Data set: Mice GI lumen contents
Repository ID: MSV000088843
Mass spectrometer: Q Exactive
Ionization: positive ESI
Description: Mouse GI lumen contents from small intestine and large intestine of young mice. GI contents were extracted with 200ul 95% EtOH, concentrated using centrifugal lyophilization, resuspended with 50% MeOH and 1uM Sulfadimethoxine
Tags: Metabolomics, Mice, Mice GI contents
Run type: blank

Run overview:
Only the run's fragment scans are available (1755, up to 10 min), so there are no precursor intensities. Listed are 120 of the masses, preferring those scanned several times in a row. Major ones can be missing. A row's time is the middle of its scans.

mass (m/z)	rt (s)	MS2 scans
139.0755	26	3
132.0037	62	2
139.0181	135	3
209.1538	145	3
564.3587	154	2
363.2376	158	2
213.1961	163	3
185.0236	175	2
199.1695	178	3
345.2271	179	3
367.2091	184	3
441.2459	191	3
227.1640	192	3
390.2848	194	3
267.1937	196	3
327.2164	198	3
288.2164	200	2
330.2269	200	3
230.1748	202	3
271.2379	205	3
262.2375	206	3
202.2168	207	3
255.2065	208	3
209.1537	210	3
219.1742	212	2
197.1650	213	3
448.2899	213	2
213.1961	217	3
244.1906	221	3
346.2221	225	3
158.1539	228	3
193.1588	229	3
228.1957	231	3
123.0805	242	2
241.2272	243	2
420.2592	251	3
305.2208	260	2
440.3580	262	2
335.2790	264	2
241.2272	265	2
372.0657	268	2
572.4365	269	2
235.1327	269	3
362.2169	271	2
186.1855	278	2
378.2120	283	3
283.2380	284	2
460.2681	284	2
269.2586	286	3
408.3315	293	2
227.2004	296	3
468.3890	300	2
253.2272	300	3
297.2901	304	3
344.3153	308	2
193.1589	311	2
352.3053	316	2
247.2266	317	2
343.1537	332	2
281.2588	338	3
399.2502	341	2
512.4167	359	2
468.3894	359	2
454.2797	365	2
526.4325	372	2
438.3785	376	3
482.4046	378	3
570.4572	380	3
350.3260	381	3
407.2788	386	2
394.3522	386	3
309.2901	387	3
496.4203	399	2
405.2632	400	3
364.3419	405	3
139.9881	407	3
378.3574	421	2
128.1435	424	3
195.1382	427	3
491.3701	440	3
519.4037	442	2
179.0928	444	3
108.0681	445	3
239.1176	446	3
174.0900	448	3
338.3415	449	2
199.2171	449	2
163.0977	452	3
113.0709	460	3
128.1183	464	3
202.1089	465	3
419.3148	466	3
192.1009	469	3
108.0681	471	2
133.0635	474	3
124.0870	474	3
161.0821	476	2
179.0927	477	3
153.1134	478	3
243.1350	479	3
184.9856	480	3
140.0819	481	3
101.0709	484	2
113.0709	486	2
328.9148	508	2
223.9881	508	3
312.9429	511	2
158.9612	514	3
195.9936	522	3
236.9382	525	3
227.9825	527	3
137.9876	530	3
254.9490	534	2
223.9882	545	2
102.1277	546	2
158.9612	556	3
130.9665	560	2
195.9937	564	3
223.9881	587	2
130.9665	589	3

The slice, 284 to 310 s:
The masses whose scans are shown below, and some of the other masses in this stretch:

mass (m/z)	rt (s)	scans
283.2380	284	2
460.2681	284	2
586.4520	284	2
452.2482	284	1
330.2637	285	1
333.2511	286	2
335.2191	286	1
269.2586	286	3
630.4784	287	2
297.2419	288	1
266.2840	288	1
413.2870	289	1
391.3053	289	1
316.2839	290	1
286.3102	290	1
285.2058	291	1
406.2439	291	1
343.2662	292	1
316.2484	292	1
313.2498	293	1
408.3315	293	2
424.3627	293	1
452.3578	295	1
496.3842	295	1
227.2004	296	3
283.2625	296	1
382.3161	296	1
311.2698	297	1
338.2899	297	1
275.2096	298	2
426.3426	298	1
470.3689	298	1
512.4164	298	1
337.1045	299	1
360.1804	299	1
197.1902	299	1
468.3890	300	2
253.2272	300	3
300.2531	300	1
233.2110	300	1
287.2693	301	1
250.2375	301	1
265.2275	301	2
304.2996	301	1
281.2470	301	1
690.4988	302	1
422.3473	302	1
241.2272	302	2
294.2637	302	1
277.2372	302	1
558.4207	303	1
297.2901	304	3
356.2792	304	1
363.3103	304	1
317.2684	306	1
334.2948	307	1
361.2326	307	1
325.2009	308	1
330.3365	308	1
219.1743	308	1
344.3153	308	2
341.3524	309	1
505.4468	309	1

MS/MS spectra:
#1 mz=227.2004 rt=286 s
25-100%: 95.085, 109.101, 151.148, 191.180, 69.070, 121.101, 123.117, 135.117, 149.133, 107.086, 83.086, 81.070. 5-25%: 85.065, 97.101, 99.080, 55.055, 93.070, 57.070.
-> Assigned ions: 191.180 C14H23+, 151.148 C11H19+, 149.133 C11H17+, 109.101 C8H13+, 95.085 C7H11+, 69.070 C5H9+. The ion is C14H27O2+. (p = 1.00)

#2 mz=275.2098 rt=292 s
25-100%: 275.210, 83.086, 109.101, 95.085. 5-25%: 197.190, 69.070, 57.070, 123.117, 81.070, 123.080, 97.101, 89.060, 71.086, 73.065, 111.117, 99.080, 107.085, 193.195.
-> Small ions: 109.101 C8H13+, 95.085 C7H11+, 83.086 C6H11+, 69.070 C5H9+, 57.070 C4H9+.

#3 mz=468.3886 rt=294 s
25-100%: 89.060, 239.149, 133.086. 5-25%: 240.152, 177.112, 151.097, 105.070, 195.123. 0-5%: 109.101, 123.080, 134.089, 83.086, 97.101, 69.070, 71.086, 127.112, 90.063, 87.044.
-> Likely formula C24H50O7 ([M+NH4]+, ion C24H54NO7+). (p = 0.87).
Structure candidates for C24H50O7 [M+NH4]+, most likely first: OCCCCCCCCCCCCCCOCCOCCOCCOCCOCCO (in silico), p=8%; CCCCCCCCCCCCC(O)COCCOCCOCCOCCOCCO, p=6%; Hexaethylene glycol monododecyl ether, CCCCCCCCCCCCOCCOCCOCCOCCOCCOCCO, p=4%; something else, p=82%

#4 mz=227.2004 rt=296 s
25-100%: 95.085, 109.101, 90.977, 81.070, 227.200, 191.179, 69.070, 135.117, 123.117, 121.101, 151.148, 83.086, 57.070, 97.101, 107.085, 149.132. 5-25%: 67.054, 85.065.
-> Likely formula C14H26O2 ([M+H]+, ion C14H27O2+). (p = 0.91)

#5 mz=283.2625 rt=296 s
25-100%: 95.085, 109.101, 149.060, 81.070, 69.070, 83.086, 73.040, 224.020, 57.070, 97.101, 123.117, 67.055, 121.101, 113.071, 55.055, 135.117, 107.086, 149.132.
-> Fragment formulas: 109.101 C8H13+, 95.085 C7H11+, 83.086 C6H11+, 81.070 C6H9+, 69.070 C5H9+, 57.070 C4H9+. Likely formula C18H34O2 ([M+H]+, ion C18H35O2+). (p = 0.79)

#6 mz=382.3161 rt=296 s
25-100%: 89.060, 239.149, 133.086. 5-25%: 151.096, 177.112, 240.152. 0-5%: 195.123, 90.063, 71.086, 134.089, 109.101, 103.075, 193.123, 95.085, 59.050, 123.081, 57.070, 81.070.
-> Likely formula C19H40O6 ([M+NH4]+, ion C19H44NO6+). (p = 0.98). Likely class: Organooxygen compounds.
Structure candidates for C19H40O6 [M+NH4]+, most likely first: CCCCCCCC(C)OCCOCCOCCOCCOCCO, p=18%; 3,6,9,12,15-Pentaoxatetracosan-1-ol, CCCCCCCCCOCCOCCOCCOCCOCCO, p=6%; CCCCCCC(CC)OCCOCCOCCOCCOCCO, p=5%; something else, p=71%

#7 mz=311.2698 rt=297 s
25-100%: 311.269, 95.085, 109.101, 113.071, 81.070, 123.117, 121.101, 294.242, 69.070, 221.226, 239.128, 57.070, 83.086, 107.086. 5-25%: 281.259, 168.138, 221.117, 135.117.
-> The ion is C18H35N2O2+. (p = 0.98)

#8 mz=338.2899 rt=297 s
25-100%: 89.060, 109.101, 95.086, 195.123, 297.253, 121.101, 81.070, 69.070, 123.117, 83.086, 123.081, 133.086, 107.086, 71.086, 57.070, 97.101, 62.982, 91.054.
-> Small ions: 109.101 C8H13+, 95.086 C7H11+, 89.060 C4H9O2+, 81.070 C6H9+, 69.070 C5H9+. Commonly read as 89.060 (polyethylene glycol unit), though other structures fit.

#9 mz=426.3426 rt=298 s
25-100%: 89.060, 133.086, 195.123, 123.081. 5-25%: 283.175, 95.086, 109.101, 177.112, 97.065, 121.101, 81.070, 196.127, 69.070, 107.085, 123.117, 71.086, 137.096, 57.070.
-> Fragments: 195.123 C8H19O5+, 133.086 C6H13O3+, 89.060 C4H9O2+. Likely formula C21H44O7 ([M+NH4]+, ion C21H48NO7+). (p = 0.97). Likely class: Organooxygen compounds.
Structure candidates for C21H44O7 [M+NH4]+, most likely first: CCCCCCCCCOCCOCCOCCOCCOCCOCCO, p=26%; something else, p=74%

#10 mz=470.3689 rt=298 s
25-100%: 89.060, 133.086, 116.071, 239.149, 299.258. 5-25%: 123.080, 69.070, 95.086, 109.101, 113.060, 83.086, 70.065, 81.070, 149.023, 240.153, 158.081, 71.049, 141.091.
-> Tentative composition C23H52NO8+. This ion alone may not settle the call. (p = 0.79)

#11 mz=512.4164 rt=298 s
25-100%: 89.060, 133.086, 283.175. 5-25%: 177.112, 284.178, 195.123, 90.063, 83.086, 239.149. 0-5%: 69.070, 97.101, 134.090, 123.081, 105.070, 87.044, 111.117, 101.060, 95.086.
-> Peaks explained: 283.175 C12H27O7+, 177.112 C8H17O4+, 133.086 C6H13O3+, 89.060 C4H9O2+. Likely formula C26H54O8 ([M+NH4]+, ion C26H58NO8+). (p = 0.80).
Structure candidates for C26H54O8 [M+NH4]+, most likely first: CCCCCCCCCCCCC(O)COCCOCCOCCOCCOCCOCCO, p=5%; Dodecylheptaglycol, CCCCCCCCCCCCOCCOCCOCCOCCOCCOCCOCCO, p=5%; something else, p=90%

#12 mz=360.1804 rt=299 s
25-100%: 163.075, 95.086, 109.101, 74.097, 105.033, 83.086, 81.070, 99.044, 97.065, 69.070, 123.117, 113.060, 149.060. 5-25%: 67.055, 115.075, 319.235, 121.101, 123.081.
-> Tentative composition C20H26NO5+. (p = 0.60)

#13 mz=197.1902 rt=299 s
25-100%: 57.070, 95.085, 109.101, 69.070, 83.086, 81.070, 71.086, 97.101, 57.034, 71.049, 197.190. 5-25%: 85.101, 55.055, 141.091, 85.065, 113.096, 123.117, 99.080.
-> The ion is C13H25O+. (p = 0.99)

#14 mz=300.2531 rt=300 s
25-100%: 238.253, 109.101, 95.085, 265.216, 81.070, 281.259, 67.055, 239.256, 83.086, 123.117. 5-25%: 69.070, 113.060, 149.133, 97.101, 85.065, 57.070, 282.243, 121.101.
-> The ion is C17H34NO3+. (p = 1.00)

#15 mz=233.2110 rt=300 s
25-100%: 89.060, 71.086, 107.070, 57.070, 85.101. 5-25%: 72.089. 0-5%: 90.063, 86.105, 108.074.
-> Fragment formulas: 107.070 C4H11O3+, 71.086 C5H11+. The ion is C13H29O3+. (p = 1.00)

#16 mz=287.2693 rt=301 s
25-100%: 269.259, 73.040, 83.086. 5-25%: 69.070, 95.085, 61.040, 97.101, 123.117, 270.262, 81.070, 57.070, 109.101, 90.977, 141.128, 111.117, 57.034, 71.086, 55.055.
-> Assigned product ions: 269.259 C16H33N2O+, 97.101 C7H13+, 95.085 C7H11+, 83.086 C6H11+, 73.040 C2H5N2O+, 69.070 C5H9+. Likely formula C16H34N2O2 ([M+H]+, ion C16H35N2O2+). (p = 0.81)

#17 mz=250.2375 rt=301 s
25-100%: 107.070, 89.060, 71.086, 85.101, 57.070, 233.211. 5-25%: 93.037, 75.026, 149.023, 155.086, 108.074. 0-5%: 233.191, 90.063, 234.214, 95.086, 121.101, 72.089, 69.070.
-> Likely formula C13H28O3 ([M+NH4]+, ion C13H32NO3+). (p = 0.97). Likely class: Organooxygen compounds.
Structure candidates for C13H28O3 [M+NH4]+, most likely first: 2-(2-nonoxyethoxy)ethanol, CCCCCCCCCOCCOCCO, p=41%; 2-[2-(7-methyloctoxy)ethoxy]ethanol, CC(C)CCCCCCOCCOCCO, p=9%; 2-[2-(6-methyloctoxy)ethoxy]ethanol, CCC(C)CCCCCOCCOCCO, p=4%; something else, p=46%

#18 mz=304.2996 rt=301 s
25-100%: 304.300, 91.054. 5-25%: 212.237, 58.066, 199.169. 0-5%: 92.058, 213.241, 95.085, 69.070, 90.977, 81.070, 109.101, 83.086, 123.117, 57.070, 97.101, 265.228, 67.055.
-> [M]+ of C21H38N: Benzododecinium, CCCCCCCCCCCC[N+](C)(C)Cc1ccccc1, or an isomer much like it. (p = 0.91) Likely class: Benzene and substituted derivatives.

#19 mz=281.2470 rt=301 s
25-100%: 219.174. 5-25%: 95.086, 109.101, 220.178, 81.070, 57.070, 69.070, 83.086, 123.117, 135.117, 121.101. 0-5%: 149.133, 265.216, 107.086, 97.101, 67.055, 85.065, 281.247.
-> The ion is C18H33O2+. (p = 1.00)

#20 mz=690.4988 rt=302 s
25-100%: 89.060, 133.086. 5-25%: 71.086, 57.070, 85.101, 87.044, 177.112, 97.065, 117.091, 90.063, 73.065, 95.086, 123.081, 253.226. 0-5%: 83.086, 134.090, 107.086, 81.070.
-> Peaks explained: 133.086 C6H13O3+, 89.060 C4H9O2+, 71.086 C5H11+, 57.070 C4H9+. [M+NH4]+ of C33H68O13; best candidate, uncertain: CCCCCCCCCOCCOCCOCCOCCOCCOCCOCCOCCOCCOCCOCCOCCO. (p = 0.51). Likely class: Organooxygen compounds.
Structure candidates for C33H68O13 [M+NH4]+, most likely first: CCCCCCCCCOCCOCCOCCOCCOCCOCCOCCOCCOCCOCCOCCOCCO, p=51%; something else, p=49%

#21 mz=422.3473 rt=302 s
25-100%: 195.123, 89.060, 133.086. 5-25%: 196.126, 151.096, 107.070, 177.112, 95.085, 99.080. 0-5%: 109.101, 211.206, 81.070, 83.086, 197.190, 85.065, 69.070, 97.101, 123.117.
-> Fragment formulas: 195.123 C8H19O5+, 151.096 C6H15O4+, 107.070 C4H11O3+. Likely formula C22H44O6 ([M+NH4]+, ion C22H48NO6+). (p = 0.94)

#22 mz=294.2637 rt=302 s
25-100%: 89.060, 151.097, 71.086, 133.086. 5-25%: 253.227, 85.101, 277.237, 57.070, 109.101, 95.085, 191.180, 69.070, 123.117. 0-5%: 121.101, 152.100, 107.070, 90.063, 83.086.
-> Likely formula C15H32O4 ([M+NH4]+, ion C15H36NO4+). (p = 0.95). Likely class: Organooxygen compounds.
Structure candidates for C15H32O4 [M+NH4]+, most likely first: 2-[2-(2-nonoxyethoxy)ethoxy]ethanol, CCCCCCCCCOCCOCCOCCO, p=52%; 2-[2-[2-(7-methyloctoxy)ethoxy]ethoxy]ethanol, CC(C)CCCCCCOCCOCCOCCO, p=3%; something else, p=45%

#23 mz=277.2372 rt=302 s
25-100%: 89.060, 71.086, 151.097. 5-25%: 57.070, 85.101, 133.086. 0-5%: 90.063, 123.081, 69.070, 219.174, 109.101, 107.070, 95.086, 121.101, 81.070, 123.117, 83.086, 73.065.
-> Comes out with scan 22, and together they fit one molecule, C15H32O4, as [M+NH4]+ there and [M+H]+ here. Assigned product ions: 151.097 C6H15O4+, 85.101 C6H13+, 71.086 C5H11+, 57.070 C4H9+. [M+H]+ of C15H32O4; best candidate, uncertain: 2-[2-(2-nonoxyethoxy)ethoxy]ethanol, CCCCCCCCCOCCOCCOCCO. (p = 0.62). Likely class: Organooxygen compounds.
Structure candidates for C15H32O4 [M+H]+, most likely first: 2-[2-(2-nonoxyethoxy)ethoxy]ethanol, CCCCCCCCCOCCOCCOCCO, p=62%; something else, p=38%

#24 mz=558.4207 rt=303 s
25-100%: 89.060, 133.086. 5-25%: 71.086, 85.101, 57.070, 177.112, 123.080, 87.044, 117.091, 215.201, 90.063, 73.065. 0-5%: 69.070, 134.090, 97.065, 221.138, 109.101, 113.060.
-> [M+NH4]+ of C27H56O10; best candidate, uncertain: CCCCCCCCCOCCOCCOCCOCCOCCOCCOCCOCCOCCO. (p = 0.53). Likely class: Organooxygen compounds.
Structure candidates for C27H56O10 [M+NH4]+, most likely first: CCCCCCCCCOCCOCCOCCOCCOCCOCCOCCOCCOCCO, p=53%; something else, p=47%

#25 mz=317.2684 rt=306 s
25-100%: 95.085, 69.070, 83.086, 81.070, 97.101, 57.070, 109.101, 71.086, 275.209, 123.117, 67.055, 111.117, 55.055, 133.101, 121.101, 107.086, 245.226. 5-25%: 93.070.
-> C18H36O4, [M+H]+: 9,10-Dihydroxystearic acid or an isomer (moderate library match). CCCCCCCCC(O)C(O)CCCCCCCC(=O)O Chain, branch and double-bond positions are not determined.

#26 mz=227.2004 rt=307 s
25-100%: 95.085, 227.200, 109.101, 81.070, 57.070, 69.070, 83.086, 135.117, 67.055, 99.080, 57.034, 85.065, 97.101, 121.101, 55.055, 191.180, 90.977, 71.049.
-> Likely formula C14H26O2 ([M+H]+, ion C14H27O2+). (p = 0.93)

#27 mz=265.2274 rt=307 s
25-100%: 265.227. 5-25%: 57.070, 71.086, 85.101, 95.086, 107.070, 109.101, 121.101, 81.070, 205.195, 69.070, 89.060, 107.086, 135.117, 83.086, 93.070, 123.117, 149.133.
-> Candidate ion formulas, none certain: C16H29N2O+, score 0.43. Small ions: 109.101 C8H13+, 95.086 C7H11+, 85.101 C6H13+, 71.086 C5H11+, 57.070 C4H9+.

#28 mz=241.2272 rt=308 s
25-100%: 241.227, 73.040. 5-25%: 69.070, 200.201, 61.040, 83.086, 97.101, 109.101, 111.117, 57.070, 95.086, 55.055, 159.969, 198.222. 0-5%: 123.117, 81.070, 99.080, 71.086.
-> Assigned ions: 200.201 C12H26NO+, 73.040 C2H5N2O+, 69.070 C5H9+. Likely formula C14H28N2O ([M+H]+, ion C14H29N2O+). (p = 0.86).
Structure candidates for C14H28N2O [M+H]+, most likely first: 4-undecylimidazolidin-2-one, CCCCCCCCCCCC1CNC(=O)N1, p=8%; 5,5-dipentyl-1,3-diazinan-2-one, CCCCCC1(CCCCC)CNC(=O)NC1, p=7%; 4,5,6-tri(propan-2-yl)-1,3-diazepan-2-one, CC(C)C1CNC(=O)NC(C(C)C)C1C(C)C, p=4%; CCCCCC1(CCCCC)CCNC(=O)N1 (in silico), p=3%; something else, p=78%

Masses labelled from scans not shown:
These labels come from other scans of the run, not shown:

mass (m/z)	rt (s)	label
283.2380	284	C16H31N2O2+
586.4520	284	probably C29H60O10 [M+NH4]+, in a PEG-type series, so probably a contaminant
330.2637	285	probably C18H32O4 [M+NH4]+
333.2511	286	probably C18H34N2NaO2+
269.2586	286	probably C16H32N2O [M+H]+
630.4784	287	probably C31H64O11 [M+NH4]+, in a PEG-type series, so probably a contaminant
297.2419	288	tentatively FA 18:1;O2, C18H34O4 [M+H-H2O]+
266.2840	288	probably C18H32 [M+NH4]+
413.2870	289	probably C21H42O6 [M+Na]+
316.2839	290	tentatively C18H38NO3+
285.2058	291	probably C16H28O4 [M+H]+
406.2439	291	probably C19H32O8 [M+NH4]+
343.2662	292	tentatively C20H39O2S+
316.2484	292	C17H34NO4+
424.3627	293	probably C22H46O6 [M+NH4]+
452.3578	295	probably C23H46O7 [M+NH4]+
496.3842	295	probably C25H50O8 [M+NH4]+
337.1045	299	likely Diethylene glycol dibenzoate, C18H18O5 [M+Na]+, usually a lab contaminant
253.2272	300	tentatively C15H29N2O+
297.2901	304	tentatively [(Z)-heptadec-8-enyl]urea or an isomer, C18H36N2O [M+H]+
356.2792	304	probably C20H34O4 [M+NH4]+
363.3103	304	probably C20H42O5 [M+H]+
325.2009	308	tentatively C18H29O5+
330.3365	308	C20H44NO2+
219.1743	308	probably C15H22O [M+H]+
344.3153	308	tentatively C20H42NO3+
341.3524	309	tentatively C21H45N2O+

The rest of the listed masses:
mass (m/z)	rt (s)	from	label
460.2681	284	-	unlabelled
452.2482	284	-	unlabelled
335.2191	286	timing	probably [M+Na]+ of the molecule that gives 330.2637 (C18H32O4)
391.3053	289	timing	probably [M+H]+ of the molecule that gives 413.2870 (C21H42O6)
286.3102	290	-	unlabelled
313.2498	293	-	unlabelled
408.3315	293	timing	probably [M+NH4]+ of the molecule that gives 413.2870 (C21H42O6)
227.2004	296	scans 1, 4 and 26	probably C14H26O2 [M+H]+
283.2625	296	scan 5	probably C18H34O2 [M+H]+
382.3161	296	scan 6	probably C19H40O6 [M+NH4]+, in a PEG-type series, so probably a contaminant
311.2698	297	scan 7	C18H35N2O2+
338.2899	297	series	likely a PEG-type polymer or detergent, in a series with steps of C2H4O
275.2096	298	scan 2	unlabelled
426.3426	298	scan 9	probably C21H44O7 [M+NH4]+, in a PEG-type series, so probably a contaminant
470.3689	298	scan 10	tentatively C23H52NO8+, in a PEG-type series, so probably a contaminant
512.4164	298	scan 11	probably C26H54O8 [M+NH4]+
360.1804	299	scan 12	tentatively C20H26NO5+
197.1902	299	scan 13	C13H25O+
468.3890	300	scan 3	probably C24H50O7 [M+NH4]+
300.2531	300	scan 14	C17H34NO3+
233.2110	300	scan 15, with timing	probably [M+H]+ of the molecule that gives 250.2375 (C13H28O3), in a PEG-type series, so probably a contaminant
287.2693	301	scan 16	probably C16H34N2O2 [M+H]+
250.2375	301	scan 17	probably C13H28O3 [M+NH4]+, in a PEG-type series, so probably a contaminant
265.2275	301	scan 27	unlabelled
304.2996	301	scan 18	Benzododecinium or an isomer, C21H38N [M]+, usually a lab contaminant
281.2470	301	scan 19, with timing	probably [M+H-2H2O]+ of the molecule that gives 317.2684 (tentatively 9,10-Dihydroxystearic acid or an isomer)
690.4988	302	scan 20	tentatively CCCCCCCCCOCCOCCOCCOCCOCCOCCOCCOCCOCCOCCOCCOCCO, C33H68O13 [M+NH4]+, usually a lab contaminant
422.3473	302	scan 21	probably C22H44O6 [M+NH4]+
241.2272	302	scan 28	probably C14H28N2O [M+H]+
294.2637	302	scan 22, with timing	probably [M+NH4]+ of the molecule that gives 277.2372 (tentatively 2-[2-(2-nonoxyethoxy)ethoxy]ethanol), usually a lab contaminant
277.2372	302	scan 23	tentatively 2-[2-(2-nonoxyethoxy)ethoxy]ethanol, C15H32O4 [M+H]+, usually a lab contaminant
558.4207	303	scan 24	tentatively CCCCCCCCCOCCOCCOCCOCCOCCOCCOCCOCCOCCO, C27H56O10 [M+NH4]+, usually a lab contaminant
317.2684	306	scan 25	tentatively 9,10-Dihydroxystearic acid or an isomer, C18H36O4 [M+H]+
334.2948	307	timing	probably [M+NH4]+ of the molecule that gives 317.2684 (tentatively 9,10-Dihydroxystearic acid or an isomer)
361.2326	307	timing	probably [M+2Na-H]+ of the molecule that gives 317.2684 (tentatively 9,10-Dihydroxystearic acid or an isomer)
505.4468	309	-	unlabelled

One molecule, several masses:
- At 285 s, 2 masses probably come from one molecule, C18H32O4: 330.2637 [M+NH4]+ and 335.2191 [M+Na]+.
- At 289 s, 3 masses probably come from one molecule, C21H42O6: 413.2870 [M+Na]+, 391.3053 [M+H]+ and 408.3315 [M+NH4]+.
- At 301 s, 2 masses probably come from one molecule, C13H28O3, in a PEG-type series, so probably a contaminant: 250.2375 [M+NH4]+ and 233.2110 [M+H]+.
- At 302 s, 2 masses probably come from one molecule, tentatively 2-[2-(2-nonoxyethoxy)ethoxy]ethanol (C15H32O4), usually a lab contaminant: 277.2372 [M+H]+ and 294.2637 [M+NH4]+.
- At 306 s, 4 masses probably come from one molecule, tentatively 9,10-Dihydroxystearic acid or an isomer (C18H36O4): 317.2684 [M+H]+, 334.2948 [M+NH4]+, 281.2470 [M+H-2H2O]+ and 361.2326 [M+2Na-H]+.